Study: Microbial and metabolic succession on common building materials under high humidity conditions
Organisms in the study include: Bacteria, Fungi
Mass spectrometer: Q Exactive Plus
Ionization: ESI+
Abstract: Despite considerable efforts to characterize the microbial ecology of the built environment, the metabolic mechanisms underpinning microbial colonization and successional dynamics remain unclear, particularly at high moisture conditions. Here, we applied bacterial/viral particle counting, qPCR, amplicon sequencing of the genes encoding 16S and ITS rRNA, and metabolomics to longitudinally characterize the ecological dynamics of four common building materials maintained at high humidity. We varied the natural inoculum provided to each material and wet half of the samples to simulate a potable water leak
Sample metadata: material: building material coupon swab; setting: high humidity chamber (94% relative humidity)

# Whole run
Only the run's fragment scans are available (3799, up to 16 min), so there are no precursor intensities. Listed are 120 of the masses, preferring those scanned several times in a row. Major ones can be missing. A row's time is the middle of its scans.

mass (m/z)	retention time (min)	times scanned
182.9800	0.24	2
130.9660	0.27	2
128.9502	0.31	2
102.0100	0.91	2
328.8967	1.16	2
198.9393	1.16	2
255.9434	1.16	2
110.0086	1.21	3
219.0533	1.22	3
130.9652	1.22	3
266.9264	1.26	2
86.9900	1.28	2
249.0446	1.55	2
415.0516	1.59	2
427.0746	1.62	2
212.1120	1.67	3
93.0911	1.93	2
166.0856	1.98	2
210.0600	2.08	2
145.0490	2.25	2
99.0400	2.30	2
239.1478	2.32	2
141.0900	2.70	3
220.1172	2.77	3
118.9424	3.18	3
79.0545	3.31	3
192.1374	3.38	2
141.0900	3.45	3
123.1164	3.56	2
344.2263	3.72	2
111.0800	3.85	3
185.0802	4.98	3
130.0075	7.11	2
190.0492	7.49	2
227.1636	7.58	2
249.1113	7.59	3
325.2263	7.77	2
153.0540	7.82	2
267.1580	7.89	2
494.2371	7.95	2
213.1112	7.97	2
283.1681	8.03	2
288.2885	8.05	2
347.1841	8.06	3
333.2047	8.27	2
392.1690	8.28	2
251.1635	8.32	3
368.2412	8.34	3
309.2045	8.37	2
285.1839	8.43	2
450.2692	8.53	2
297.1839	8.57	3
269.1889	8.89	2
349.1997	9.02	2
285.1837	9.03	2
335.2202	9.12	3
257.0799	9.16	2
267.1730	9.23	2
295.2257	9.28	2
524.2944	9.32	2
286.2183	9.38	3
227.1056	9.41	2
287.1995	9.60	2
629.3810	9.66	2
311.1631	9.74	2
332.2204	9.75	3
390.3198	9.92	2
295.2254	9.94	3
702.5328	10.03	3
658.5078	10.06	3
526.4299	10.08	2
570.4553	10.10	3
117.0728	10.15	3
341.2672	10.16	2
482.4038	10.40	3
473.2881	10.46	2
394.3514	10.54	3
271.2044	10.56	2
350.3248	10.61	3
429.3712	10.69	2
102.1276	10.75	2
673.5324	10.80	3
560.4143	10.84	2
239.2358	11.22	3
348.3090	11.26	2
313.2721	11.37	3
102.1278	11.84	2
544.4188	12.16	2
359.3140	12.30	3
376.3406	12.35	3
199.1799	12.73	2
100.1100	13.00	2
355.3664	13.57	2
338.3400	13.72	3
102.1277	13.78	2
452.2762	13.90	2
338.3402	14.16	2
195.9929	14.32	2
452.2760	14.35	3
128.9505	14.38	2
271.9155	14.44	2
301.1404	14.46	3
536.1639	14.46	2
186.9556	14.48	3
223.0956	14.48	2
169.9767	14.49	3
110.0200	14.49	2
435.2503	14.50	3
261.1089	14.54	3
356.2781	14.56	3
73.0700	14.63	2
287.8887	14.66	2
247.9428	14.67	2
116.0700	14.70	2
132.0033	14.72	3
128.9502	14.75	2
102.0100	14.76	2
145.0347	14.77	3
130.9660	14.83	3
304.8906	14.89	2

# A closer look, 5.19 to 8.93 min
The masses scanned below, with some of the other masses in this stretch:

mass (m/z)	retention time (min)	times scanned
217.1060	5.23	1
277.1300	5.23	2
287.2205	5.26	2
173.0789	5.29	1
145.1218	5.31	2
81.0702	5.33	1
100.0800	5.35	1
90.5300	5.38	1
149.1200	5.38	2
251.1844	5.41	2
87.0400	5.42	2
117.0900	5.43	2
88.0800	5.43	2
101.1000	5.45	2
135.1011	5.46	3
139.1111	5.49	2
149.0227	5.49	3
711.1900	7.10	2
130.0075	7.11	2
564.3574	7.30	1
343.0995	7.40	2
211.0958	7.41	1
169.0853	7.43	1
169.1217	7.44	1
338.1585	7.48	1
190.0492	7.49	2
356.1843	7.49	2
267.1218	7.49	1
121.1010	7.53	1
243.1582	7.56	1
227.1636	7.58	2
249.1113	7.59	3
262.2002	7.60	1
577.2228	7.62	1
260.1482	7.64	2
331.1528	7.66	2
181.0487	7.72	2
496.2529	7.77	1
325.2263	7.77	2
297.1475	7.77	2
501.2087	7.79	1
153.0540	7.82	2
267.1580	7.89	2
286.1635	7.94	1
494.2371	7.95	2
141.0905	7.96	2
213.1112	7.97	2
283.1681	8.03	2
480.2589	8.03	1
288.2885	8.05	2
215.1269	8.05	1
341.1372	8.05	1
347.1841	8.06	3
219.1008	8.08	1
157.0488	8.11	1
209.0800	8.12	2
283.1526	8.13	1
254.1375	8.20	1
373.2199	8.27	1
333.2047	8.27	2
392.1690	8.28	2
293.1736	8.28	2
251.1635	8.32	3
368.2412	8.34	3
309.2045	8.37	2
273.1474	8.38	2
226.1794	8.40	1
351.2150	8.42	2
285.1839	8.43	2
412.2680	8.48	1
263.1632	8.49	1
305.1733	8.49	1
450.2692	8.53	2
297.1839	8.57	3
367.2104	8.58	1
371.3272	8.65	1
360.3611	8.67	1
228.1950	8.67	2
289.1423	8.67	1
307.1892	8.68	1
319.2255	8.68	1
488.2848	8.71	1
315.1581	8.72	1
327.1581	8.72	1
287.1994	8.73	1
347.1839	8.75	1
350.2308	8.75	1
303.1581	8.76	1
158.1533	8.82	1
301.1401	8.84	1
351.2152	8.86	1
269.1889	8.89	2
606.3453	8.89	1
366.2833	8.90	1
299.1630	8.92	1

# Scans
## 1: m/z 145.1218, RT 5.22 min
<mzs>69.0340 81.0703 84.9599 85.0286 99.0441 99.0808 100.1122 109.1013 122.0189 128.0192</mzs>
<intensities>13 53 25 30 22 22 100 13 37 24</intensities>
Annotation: Likely formula C8H16O2 ([M+H]+, ion C8H17O2+). Much of the strong signal is not assigned to this ion.

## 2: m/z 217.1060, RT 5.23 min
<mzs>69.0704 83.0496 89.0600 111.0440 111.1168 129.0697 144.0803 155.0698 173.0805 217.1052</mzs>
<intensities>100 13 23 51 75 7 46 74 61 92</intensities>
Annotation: Likely formula C10H16O5 ([M+H]+, ion C10H17O5+). (p = 0.86).
Fragment ions:
69.0704 = C5H9+
83.0496 = C5H7O+
89.0600 = C4H9O2+
111.0440 = C6H7O2+
111.1168 = C8H15+
155.0698 = C8H11O3+ loss of C2H6O2
173.0805 = C8H13O4+ loss of C2H4O
217.1052 = C10H17O5+ (precursor)

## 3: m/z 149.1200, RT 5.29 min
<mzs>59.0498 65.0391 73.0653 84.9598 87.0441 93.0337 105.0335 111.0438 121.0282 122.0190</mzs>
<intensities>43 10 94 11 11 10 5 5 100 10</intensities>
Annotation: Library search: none. Formula: undetermined.

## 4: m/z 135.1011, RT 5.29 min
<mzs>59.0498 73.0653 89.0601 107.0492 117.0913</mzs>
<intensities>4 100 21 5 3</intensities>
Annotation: Likely 2-(2-Ethoxyethoxy)ethanol, CCOCCOCCO (C6H14O3, [M+H]+). (p = 0.80). Class: Organooxygen compounds.
Candidates for C6H14O3 [M+H]+, with the chance of each:
2-(2-Ethoxyethoxy)ethanol, CCOCCOCCO (0.80)
none of these (0.20)
Fragment ions:
73.0653 = C4H9O+ (*CCOCC)
89.0601 = C4H9O2+ loss of C2H6O

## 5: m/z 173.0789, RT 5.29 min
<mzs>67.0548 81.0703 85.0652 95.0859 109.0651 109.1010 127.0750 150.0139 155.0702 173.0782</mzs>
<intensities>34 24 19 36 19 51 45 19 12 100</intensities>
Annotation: Tentative composition C6H14NaO4+. The call may need more than this one scan.

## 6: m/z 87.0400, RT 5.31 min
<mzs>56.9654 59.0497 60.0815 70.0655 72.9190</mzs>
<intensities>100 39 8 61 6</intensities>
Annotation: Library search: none. Formula: undetermined.

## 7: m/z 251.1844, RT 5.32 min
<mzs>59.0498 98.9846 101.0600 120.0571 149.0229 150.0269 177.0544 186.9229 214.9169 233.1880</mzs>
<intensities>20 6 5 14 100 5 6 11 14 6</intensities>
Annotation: Tentative composition C12H27O5+. The call may need more than this one scan. Much of the strong signal is not assigned to this ion.

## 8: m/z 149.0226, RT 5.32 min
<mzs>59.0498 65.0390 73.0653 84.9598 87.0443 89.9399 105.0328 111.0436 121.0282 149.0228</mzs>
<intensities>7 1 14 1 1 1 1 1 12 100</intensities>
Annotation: Ion formula C8H5O3+; adduct and structure open. This scan alone may not settle the call.

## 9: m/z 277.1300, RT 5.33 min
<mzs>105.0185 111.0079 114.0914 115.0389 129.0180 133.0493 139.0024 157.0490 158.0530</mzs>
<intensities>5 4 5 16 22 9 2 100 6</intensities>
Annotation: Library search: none. Formula: undetermined. By mass alone: 115.0389 C5H7O3+, 114.0914 C6H12NO+, 105.0185 C3H5O4+.

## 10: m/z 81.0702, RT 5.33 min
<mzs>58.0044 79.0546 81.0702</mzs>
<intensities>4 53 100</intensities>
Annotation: Ion formula C6H9+; adduct and structure open. This scan alone may not settle the call.

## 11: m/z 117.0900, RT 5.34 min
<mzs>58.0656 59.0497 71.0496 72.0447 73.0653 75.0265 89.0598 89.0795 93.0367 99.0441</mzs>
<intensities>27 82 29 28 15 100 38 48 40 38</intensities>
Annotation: Ion formula C6H13O2+; adduct and structure open. Much of the strong signal is not assigned to this ion.

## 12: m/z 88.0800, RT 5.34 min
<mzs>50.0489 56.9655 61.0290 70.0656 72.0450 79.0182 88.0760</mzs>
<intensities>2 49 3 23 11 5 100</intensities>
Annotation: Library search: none. Formula: undetermined.

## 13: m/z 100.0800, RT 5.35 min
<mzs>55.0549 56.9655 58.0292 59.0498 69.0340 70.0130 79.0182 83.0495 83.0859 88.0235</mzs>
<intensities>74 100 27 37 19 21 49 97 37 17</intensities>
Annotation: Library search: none. Formula: undetermined.

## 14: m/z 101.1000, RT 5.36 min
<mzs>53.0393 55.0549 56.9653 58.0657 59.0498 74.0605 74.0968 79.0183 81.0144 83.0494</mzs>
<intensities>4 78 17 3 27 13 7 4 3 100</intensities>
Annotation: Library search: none. Formula: undetermined.

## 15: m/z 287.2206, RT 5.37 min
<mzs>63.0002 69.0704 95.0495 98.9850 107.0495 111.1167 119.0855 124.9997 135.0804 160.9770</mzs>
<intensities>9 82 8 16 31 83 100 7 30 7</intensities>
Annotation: Likely 2,2,4-Trimethyl-1,3-pentadienol diisobutyrate, CC(C)C(=O)OCC(C)(C)C(OC(=O)C(C)C)C(C)C (C16H30O4, [M+H]+). (p = 0.80).
Candidates for C16H30O4 [M+H]+, with the chance of each:
2,2,4-Trimethyl-1,3-pentadienol diisobutyrate, CC(C)C(=O)OCC(C)(C)C(OC(=O)C(C)C)C(C)C (0.80)
none of these (0.20)
Fragment ions:
69.0704 = C5H9+
95.0495 = C6H7O+
107.0495 = C7H7O+
111.1167 = C8H15+
119.0855 = C9H11+
135.0804 = C9H11O+

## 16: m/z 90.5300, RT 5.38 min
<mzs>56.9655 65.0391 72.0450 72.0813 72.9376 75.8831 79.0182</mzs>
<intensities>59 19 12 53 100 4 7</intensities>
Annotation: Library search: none. Formula: undetermined.

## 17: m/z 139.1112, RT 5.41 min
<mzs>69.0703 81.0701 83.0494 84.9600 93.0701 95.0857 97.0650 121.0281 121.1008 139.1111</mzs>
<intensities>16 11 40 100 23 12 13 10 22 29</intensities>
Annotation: Ion formula C9H15O+; adduct and structure open. (p = 1.00).
Candidates for C9H14O [M+H]+, with the chance of each:
Trans,cis-2,6-Nonadienal, CCC=CCCC=CC=O (0.14)
7-methyloct-6-en-1-yn-3-ol, C#CC(O)CCC=C(C)C (0.05)
CC(C)C1C=CC(=O)CC1 (0.05)
none of these (0.76)
Fragment ions:
69.0703 = C5H9+ loss of C4H6O
81.0701 = C6H9+ loss of C3H6O
83.0494 = C5H7O+ loss of C4H8
93.0701 = C7H9+ loss of C2H6O
95.0857 = C7H11+ loss of C2H4O
97.0650 = C6H9O+ loss of C3H6
121.1008 = C9H13+ loss of H2O
139.1111 = C9H15O+ (precursor)

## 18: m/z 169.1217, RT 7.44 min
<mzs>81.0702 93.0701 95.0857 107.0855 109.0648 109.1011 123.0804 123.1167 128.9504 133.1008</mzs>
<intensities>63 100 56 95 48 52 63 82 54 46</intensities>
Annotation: Likely formula C10H16O2 ([M+H]+, ion C10H17O2+). (p = 0.94).
Fragment ions:
81.0702 = C6H9+ loss of C4H8O2
93.0701 = C7H9+ loss of C3H8O2
95.0857 = C7H11+ loss of C3H6O2
107.0855 = C8H11+ loss of C2H6O2
109.0648 = C7H9O+ loss of C3H8O
109.1011 = C8H13+ loss of C2H4O2
123.0804 = C8H11O+ loss of C2H6O
123.1167 = C9H15+ loss of CH2O2
133.1008 = C10H13+ loss of 2 H2O

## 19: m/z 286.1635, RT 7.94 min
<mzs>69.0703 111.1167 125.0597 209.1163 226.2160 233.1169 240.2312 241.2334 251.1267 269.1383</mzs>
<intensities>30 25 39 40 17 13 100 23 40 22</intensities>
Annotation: Likely formula C14H20O5 ([M+NH4]+, ion C14H24NO5+). (p = 0.95).
Fragment ions:
69.0703 = C5H9+
111.1167 = C8H15+
125.0597 = C7H9O2+
209.1163 = C12H17O3+ loss of C2H7NO2
233.1169 = C14H17O3+ loss of 2 H2O + NH3
251.1267 = C14H19O4+ loss of H2O + NH3
269.1383 = C14H21O5+ loss of NH3

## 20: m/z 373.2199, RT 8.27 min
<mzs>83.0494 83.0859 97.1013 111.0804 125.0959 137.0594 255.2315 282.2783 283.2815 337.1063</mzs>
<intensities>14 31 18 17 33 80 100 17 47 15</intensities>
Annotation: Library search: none. Formula: undetermined. By mass alone: 97.1013 C7H13+, 83.0859 C6H11+, 83.0494 C5H7O+.

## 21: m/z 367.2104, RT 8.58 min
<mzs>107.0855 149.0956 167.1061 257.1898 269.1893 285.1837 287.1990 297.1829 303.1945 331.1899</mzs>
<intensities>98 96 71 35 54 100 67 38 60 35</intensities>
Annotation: Ion formula C20H31O6+; adduct and structure open. (p = 1.00).
Fragment ions:
107.0855 = C8H11+
149.0956 = C10H13O+
167.1061 = C10H15O2+
257.1898 = C18H25O+
269.1893 = C19H25O+
285.1837 = C19H25O2+
287.1990 = C19H27O2+ loss of CH4O4
303.1945 = C19H27O3+ loss of CH2O2 + H2O
331.1899 = C20H27O4+ loss of 2 H2O

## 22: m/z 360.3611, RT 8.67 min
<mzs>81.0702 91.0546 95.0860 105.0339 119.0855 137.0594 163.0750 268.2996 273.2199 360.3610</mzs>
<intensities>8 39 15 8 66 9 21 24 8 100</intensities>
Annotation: Ion formula C25H46N+; adduct and structure open. (p = 1.00). Class: Benzene and substituted derivatives.
Fragment ions:
81.0702 = C6H9+
91.0546 = C7H7+
95.0860 = C7H11+
119.0855 = C9H11+
268.2996 = C18H38N+ loss of C7H8
360.3610 = C25H46N+ (precursor)

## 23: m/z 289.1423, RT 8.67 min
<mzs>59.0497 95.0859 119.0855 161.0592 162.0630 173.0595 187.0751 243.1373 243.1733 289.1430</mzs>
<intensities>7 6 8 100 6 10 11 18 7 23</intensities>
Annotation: Ion formula C17H21O4+; adduct and structure open. (p = 1.00). Class: Prenol lipids.
Fragment ions:
59.0497 = C3H7O+
95.0859 = C7H11+
119.0855 = C9H11+
161.0592 = C10H9O2+
173.0595 = C11H9O2+
187.0751 = C12H11O2+
243.1373 = C16H19O2+ loss of CH2O2
289.1430 = C17H21O4+ (precursor)

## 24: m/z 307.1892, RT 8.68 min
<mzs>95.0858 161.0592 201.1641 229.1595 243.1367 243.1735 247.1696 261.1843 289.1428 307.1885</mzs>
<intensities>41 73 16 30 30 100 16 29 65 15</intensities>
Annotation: Ion formula C18H27O4+; adduct and structure open. (p = 1.00).
Fragment ions:
95.0858 = C7H11+
161.0592 = C10H9O2+
201.1641 = C15H21+
229.1595 = C16H21O+ loss of C2H6O3
243.1367 = C16H19O2+
243.1735 = C17H23O+ loss of CH2O2 + H2O
247.1696 = C16H23O2+ loss of C2H4O2
261.1843 = C17H25O2+ loss of CH2O2
307.1885 = C18H27O4+ (precursor)

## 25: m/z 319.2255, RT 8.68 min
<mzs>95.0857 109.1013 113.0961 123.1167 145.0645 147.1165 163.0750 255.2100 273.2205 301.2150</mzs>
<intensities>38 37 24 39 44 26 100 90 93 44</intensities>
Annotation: Ion formula C20H31O3+; adduct and structure open. (p = 1.00). Class: Prenol lipids.
Fragment ions:
95.0857 = C7H11+
109.1013 = C8H13+
113.0961 = C7H13O+
123.1167 = C9H15+
145.0645 = C10H9O+
147.1165 = C11H15+
163.0750 = C10H11O2+
255.2100 = C19H27+ loss of CH2O2 + H2O
273.2205 = C19H29O+ loss of CH2O2
301.2150 = C20H29O2+ loss of H2O

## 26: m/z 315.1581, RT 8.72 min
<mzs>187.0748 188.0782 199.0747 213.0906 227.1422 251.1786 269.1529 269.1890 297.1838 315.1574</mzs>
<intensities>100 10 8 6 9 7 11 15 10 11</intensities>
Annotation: Likely formula C19H22O4 ([M+H]+, ion C19H23O4+). (p = 0.91).
Candidates for C19H22O4 [M+H]+, with the chance of each:
CC(=O)c1ccc2c(c1)C(=O)CC1C(C)(C(=O)O)CCCC21C (0.43)
none of these (0.57)
Fragment ions:
187.0748 = C12H11O2+
199.0747 = C13H11O2+
213.0906 = C14H13O2+
227.1422 = C16H19O+ loss of C3H4O3
269.1529 = C18H21O2+ loss of CH2O2
315.1574 = C19H23O4+ (precursor)

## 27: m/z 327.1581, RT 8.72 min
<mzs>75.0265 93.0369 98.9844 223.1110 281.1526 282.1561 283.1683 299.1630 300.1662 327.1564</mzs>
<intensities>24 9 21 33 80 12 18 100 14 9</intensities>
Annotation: Ion formula C20H23O4+; adduct and structure open. (p = 0.99).
Candidates, with the chance of each:
CC12CCCC3(C)C1=C(OC2=O)C(=O)c1cc(C(C)(C)O)ccc13 as [M+H]+ (0.32)
Cc1cc(=O)c(C)c2c3c1CC1C4CC(C)C(CC2)(C(=O)O4)C31O as [M+H]+ (0.05)
Cc1c2c3c(cc(=O)c1C)CCC14C(=O)OC(CC1C)C(C2)C34O as [M+H]+ (0.05)
CC1(C(=O)O)CCCC2(C)C1=C(O)C(=O)c1cc(C(C)(C)O)ccc12 as [M+H-H2O]+ (0.04)
none of these (0.54)
Fragment ions:
223.1110 = C16H15O+
281.1526 = C19H21O2+ loss of CH2O2
283.1683 = C19H23O2+ loss of CO2
299.1630 = C19H23O3+ loss of CO
327.1564 = C20H23O4+ (precursor)

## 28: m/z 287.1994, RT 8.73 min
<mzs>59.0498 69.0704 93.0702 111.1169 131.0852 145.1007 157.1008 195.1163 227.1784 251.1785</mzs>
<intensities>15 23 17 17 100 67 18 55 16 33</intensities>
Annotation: Ion formula C19H27O2+; adduct and structure open. (p = 0.99).
Fragment ions:
59.0498 = C3H7O+
69.0704 = C5H9+
93.0702 = C7H9+
111.1169 = C8H15+
131.0852 = C10H11+
145.1007 = C11H13+
157.1008 = C12H13+
227.1784 = C17H23+ loss of C2H4O2
251.1785 = C19H23+ loss of 2 H2O

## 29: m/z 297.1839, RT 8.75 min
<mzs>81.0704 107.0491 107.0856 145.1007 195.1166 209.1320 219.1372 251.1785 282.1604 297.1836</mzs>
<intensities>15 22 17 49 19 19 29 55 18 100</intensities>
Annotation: Ion formula C20H25O2+; adduct and structure open. (p = 1.00).
Fragment ions:
81.0704 = C6H9+
107.0491 = C7H7O+
107.0856 = C8H11+
145.1007 = C11H13+
195.1166 = C15H15+
209.1320 = C16H17+ loss of C4H8O2
219.1372 = C14H19O2+ loss of C6H6
251.1785 = C19H23+ loss of CH2O2
282.1604 = C19H22O2+•
297.1836 = C20H25O2+ (precursor)

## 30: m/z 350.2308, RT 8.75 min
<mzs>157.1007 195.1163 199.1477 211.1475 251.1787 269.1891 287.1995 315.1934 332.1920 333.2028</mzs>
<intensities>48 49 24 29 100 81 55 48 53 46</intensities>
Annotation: Likely formula C20H28O4 ([M+NH4]+, ion C20H32NO4+). (p = 0.99).
Candidates for C20H28O4 [M+NH4]+, with the chance of each:
CC(C)(O)c1ccc2c(c1)C(O)CC1C(C)(C(=O)O)CCCC21C (0.18)
CC(C)(O)c1ccc2c(c1)CCC1C(C)(C(=O)O)CCC(O)C21C (0.03)
none of these (0.79)
Fragment ions:
157.1007 = C12H13+
199.1477 = C15H19+
251.1787 = C19H23+
269.1891 = C19H25O+
287.1995 = C19H27O2+ loss of CH5NO2
315.1934 = C20H27O3+ loss of H2O + NH3

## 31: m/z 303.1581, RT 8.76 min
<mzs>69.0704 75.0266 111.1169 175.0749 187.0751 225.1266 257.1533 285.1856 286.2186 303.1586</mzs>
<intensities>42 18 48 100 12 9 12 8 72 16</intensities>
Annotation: Ion formula C18H23O4+; adduct and structure open. (p = 0.94).
Fragment ions:
69.0704 = C5H9+
111.1169 = C8H15+
175.0749 = C11H11O2+
187.0751 = C12H11O2+
225.1266 = C16H17O+ loss of C2H6O3
257.1533 = C17H21O2+ loss of CH2O2
303.1586 = C18H23O4+ (precursor)

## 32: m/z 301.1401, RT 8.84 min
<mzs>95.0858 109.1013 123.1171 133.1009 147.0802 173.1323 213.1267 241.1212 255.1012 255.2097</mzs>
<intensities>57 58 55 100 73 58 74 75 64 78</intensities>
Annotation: Likely formula C16H22O4 ([M+Na]+, ion C16H22NaO4+). (p = 1.00).
Candidates for C16H22O4 [M+Na]+, with the chance of each:
Octyl hydrogen phthalate, CCCCCCCCOC(=O)c1ccccc1C(=O)O (0.14)
7-[4-(2-carboxyethyl)phenyl]heptanoic acid, O=C(O)CCCCCCc1ccc(CCC(=O)O)cc1 (0.03)
none of these (0.83)
Fragment ions:
95.0858 = C7H11+
109.1013 = C8H13+
123.1171 = C9H15+
133.1009 = C10H13+
147.0802 = C10H11O+
173.1323 = C13H17+
213.1267 = C15H17O+
241.1212 = C16H17O2+

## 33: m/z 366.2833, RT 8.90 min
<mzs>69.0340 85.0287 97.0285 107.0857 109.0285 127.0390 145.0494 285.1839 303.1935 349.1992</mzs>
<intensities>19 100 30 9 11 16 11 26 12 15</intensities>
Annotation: Likely formula C18H36O6 ([M+NH4]+, ion C18H40NO6+). (p = 0.98).
Candidates for C18H36O6 [M+NH4]+, with the chance of each:
Lauryl glucoside, CCCCCCCCCCCCOC1OC(CO)C(O)C(O)C1O (0.25)
none of these (0.75)
Fragment ions:
69.0340 = C4H5O+
85.0287 = C4H5O2+
97.0285 = C5H5O2+
107.0857 = C8H11+
109.0285 = C6H5O2+
127.0390 = C6H7O3+
145.0494 = C6H9O4+

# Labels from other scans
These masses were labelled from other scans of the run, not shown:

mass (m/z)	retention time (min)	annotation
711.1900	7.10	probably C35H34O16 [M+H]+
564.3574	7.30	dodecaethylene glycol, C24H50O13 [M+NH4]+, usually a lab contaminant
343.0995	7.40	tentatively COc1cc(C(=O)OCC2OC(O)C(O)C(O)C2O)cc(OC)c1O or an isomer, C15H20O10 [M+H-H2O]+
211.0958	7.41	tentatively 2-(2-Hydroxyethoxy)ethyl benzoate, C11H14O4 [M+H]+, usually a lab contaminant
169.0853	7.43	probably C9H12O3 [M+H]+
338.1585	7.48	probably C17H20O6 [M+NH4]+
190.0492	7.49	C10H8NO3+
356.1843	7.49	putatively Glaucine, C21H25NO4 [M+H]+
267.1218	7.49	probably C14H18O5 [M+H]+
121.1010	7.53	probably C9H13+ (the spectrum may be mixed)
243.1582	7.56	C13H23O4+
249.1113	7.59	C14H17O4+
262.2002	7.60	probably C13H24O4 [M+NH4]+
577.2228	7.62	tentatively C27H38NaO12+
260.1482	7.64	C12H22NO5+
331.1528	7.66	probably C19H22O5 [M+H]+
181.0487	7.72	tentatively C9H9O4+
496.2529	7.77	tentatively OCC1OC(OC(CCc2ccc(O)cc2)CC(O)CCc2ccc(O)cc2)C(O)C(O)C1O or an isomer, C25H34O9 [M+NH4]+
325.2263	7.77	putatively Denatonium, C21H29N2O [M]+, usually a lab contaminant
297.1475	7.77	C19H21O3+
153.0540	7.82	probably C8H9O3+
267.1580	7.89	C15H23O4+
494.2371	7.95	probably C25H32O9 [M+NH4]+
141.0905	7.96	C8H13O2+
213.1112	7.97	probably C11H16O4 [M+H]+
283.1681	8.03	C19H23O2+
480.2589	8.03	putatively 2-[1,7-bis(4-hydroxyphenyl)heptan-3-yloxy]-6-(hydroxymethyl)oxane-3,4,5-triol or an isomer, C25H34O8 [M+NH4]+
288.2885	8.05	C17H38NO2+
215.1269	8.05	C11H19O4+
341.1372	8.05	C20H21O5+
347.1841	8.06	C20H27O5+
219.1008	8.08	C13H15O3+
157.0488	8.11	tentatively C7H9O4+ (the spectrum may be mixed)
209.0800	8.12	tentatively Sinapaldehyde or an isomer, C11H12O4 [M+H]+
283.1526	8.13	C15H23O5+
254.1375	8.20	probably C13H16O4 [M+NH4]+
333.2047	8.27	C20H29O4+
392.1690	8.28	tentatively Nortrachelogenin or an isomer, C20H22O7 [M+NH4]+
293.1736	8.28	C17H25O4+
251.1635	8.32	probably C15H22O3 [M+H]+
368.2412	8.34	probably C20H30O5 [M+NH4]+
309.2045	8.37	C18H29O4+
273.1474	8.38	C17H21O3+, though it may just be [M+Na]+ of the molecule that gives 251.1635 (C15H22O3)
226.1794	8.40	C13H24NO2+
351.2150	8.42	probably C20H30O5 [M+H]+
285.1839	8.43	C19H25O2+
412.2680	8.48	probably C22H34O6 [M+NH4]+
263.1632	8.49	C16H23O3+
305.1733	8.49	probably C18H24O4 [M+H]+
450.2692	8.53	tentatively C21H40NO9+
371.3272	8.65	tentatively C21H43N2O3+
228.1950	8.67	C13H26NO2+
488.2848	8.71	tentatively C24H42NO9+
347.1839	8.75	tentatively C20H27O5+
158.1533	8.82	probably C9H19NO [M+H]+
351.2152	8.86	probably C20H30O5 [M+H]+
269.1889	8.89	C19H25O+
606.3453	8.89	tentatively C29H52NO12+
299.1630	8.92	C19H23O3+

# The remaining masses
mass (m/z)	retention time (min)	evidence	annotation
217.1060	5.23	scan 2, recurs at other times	probably C10H16O5 [M+H]+ (perhaps background, or a peak's tail)
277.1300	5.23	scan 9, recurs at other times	unassigned (perhaps background, or a peak's tail)
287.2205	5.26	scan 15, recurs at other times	likely 2,2,4-Trimethyl-1,3-pentadienol diisobutyrate, C16H30O4 [M+H]+, usually a lab contaminant (perhaps background, or a peak's tail)
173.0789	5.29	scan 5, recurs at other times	tentatively C6H14NaO4+ (perhaps background, or a peak's tail)
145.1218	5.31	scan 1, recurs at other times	probably C8H16O2 [M+H]+ (the spectrum may be mixed) (perhaps background, or a peak's tail)
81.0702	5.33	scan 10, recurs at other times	probably C6H9+ (perhaps background, or a peak's tail)
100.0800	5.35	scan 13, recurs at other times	unassigned (perhaps background, or a peak's tail)
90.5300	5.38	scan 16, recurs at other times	unassigned (perhaps background, or a peak's tail)
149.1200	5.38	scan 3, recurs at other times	unassigned (perhaps background, or a peak's tail)
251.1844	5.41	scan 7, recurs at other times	tentatively C12H27O5+ (the spectrum may be mixed) (perhaps background, or a peak's tail)
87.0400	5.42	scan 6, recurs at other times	unassigned (perhaps background, or a peak's tail)
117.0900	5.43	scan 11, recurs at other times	probably C6H13O2+ (the spectrum may be mixed) (perhaps background, or a peak's tail)
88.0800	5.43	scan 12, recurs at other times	unassigned (perhaps background, or a peak's tail)
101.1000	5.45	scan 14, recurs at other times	unassigned (perhaps background, or a peak's tail)
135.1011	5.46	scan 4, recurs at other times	likely 2-(2-Ethoxyethoxy)ethanol, C6H14O3 [M+H]+, usually a lab contaminant (perhaps background, or a peak's tail)
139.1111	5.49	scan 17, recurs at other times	C9H15O+ (perhaps background, or a peak's tail)
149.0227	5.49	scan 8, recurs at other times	probably C8H5O3+ (perhaps background, or a peak's tail)
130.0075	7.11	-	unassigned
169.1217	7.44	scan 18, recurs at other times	probably C10H16O2 [M+H]+ (perhaps background, or a peak's tail)
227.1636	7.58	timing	probably [M+H-H2O]+ of the molecule that gives 262.2002 (C13H24O4)
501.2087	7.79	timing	probably [M+Na]+ of the molecule that gives 496.2529 (C25H34O9)
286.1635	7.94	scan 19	probably C14H20O5 [M+NH4]+
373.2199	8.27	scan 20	unassigned
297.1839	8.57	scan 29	C20H25O2+
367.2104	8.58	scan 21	C20H31O6+
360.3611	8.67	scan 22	C25H46N+
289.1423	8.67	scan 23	C17H21O4+
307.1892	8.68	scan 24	C18H27O4+
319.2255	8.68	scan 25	C20H31O3+
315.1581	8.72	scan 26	probably C19H22O4 [M+H]+
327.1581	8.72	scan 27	C20H23O4+
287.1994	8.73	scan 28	C19H27O2+
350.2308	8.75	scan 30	probably C20H28O4 [M+NH4]+
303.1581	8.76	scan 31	C18H23O4+
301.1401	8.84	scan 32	probably C16H22O4 [M+Na]+
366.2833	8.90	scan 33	probably C18H36O6 [M+NH4]+

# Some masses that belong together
- At 7.60 min, 2 masses probably come from one molecule, C13H24O4: 262.2002 [M+NH4]+ and 227.1636 [M+H-H2O]+.
- At 7.77 min, 2 masses probably come from one molecule, tentatively OCC1OC(OC(CCc2ccc(O)cc2)CC(O)CCc2ccc(O)cc2)C(O)C(O)C1O or an isomer (C25H34O9): 496.2529 [M+NH4]+ and 501.2087 [M+Na]+.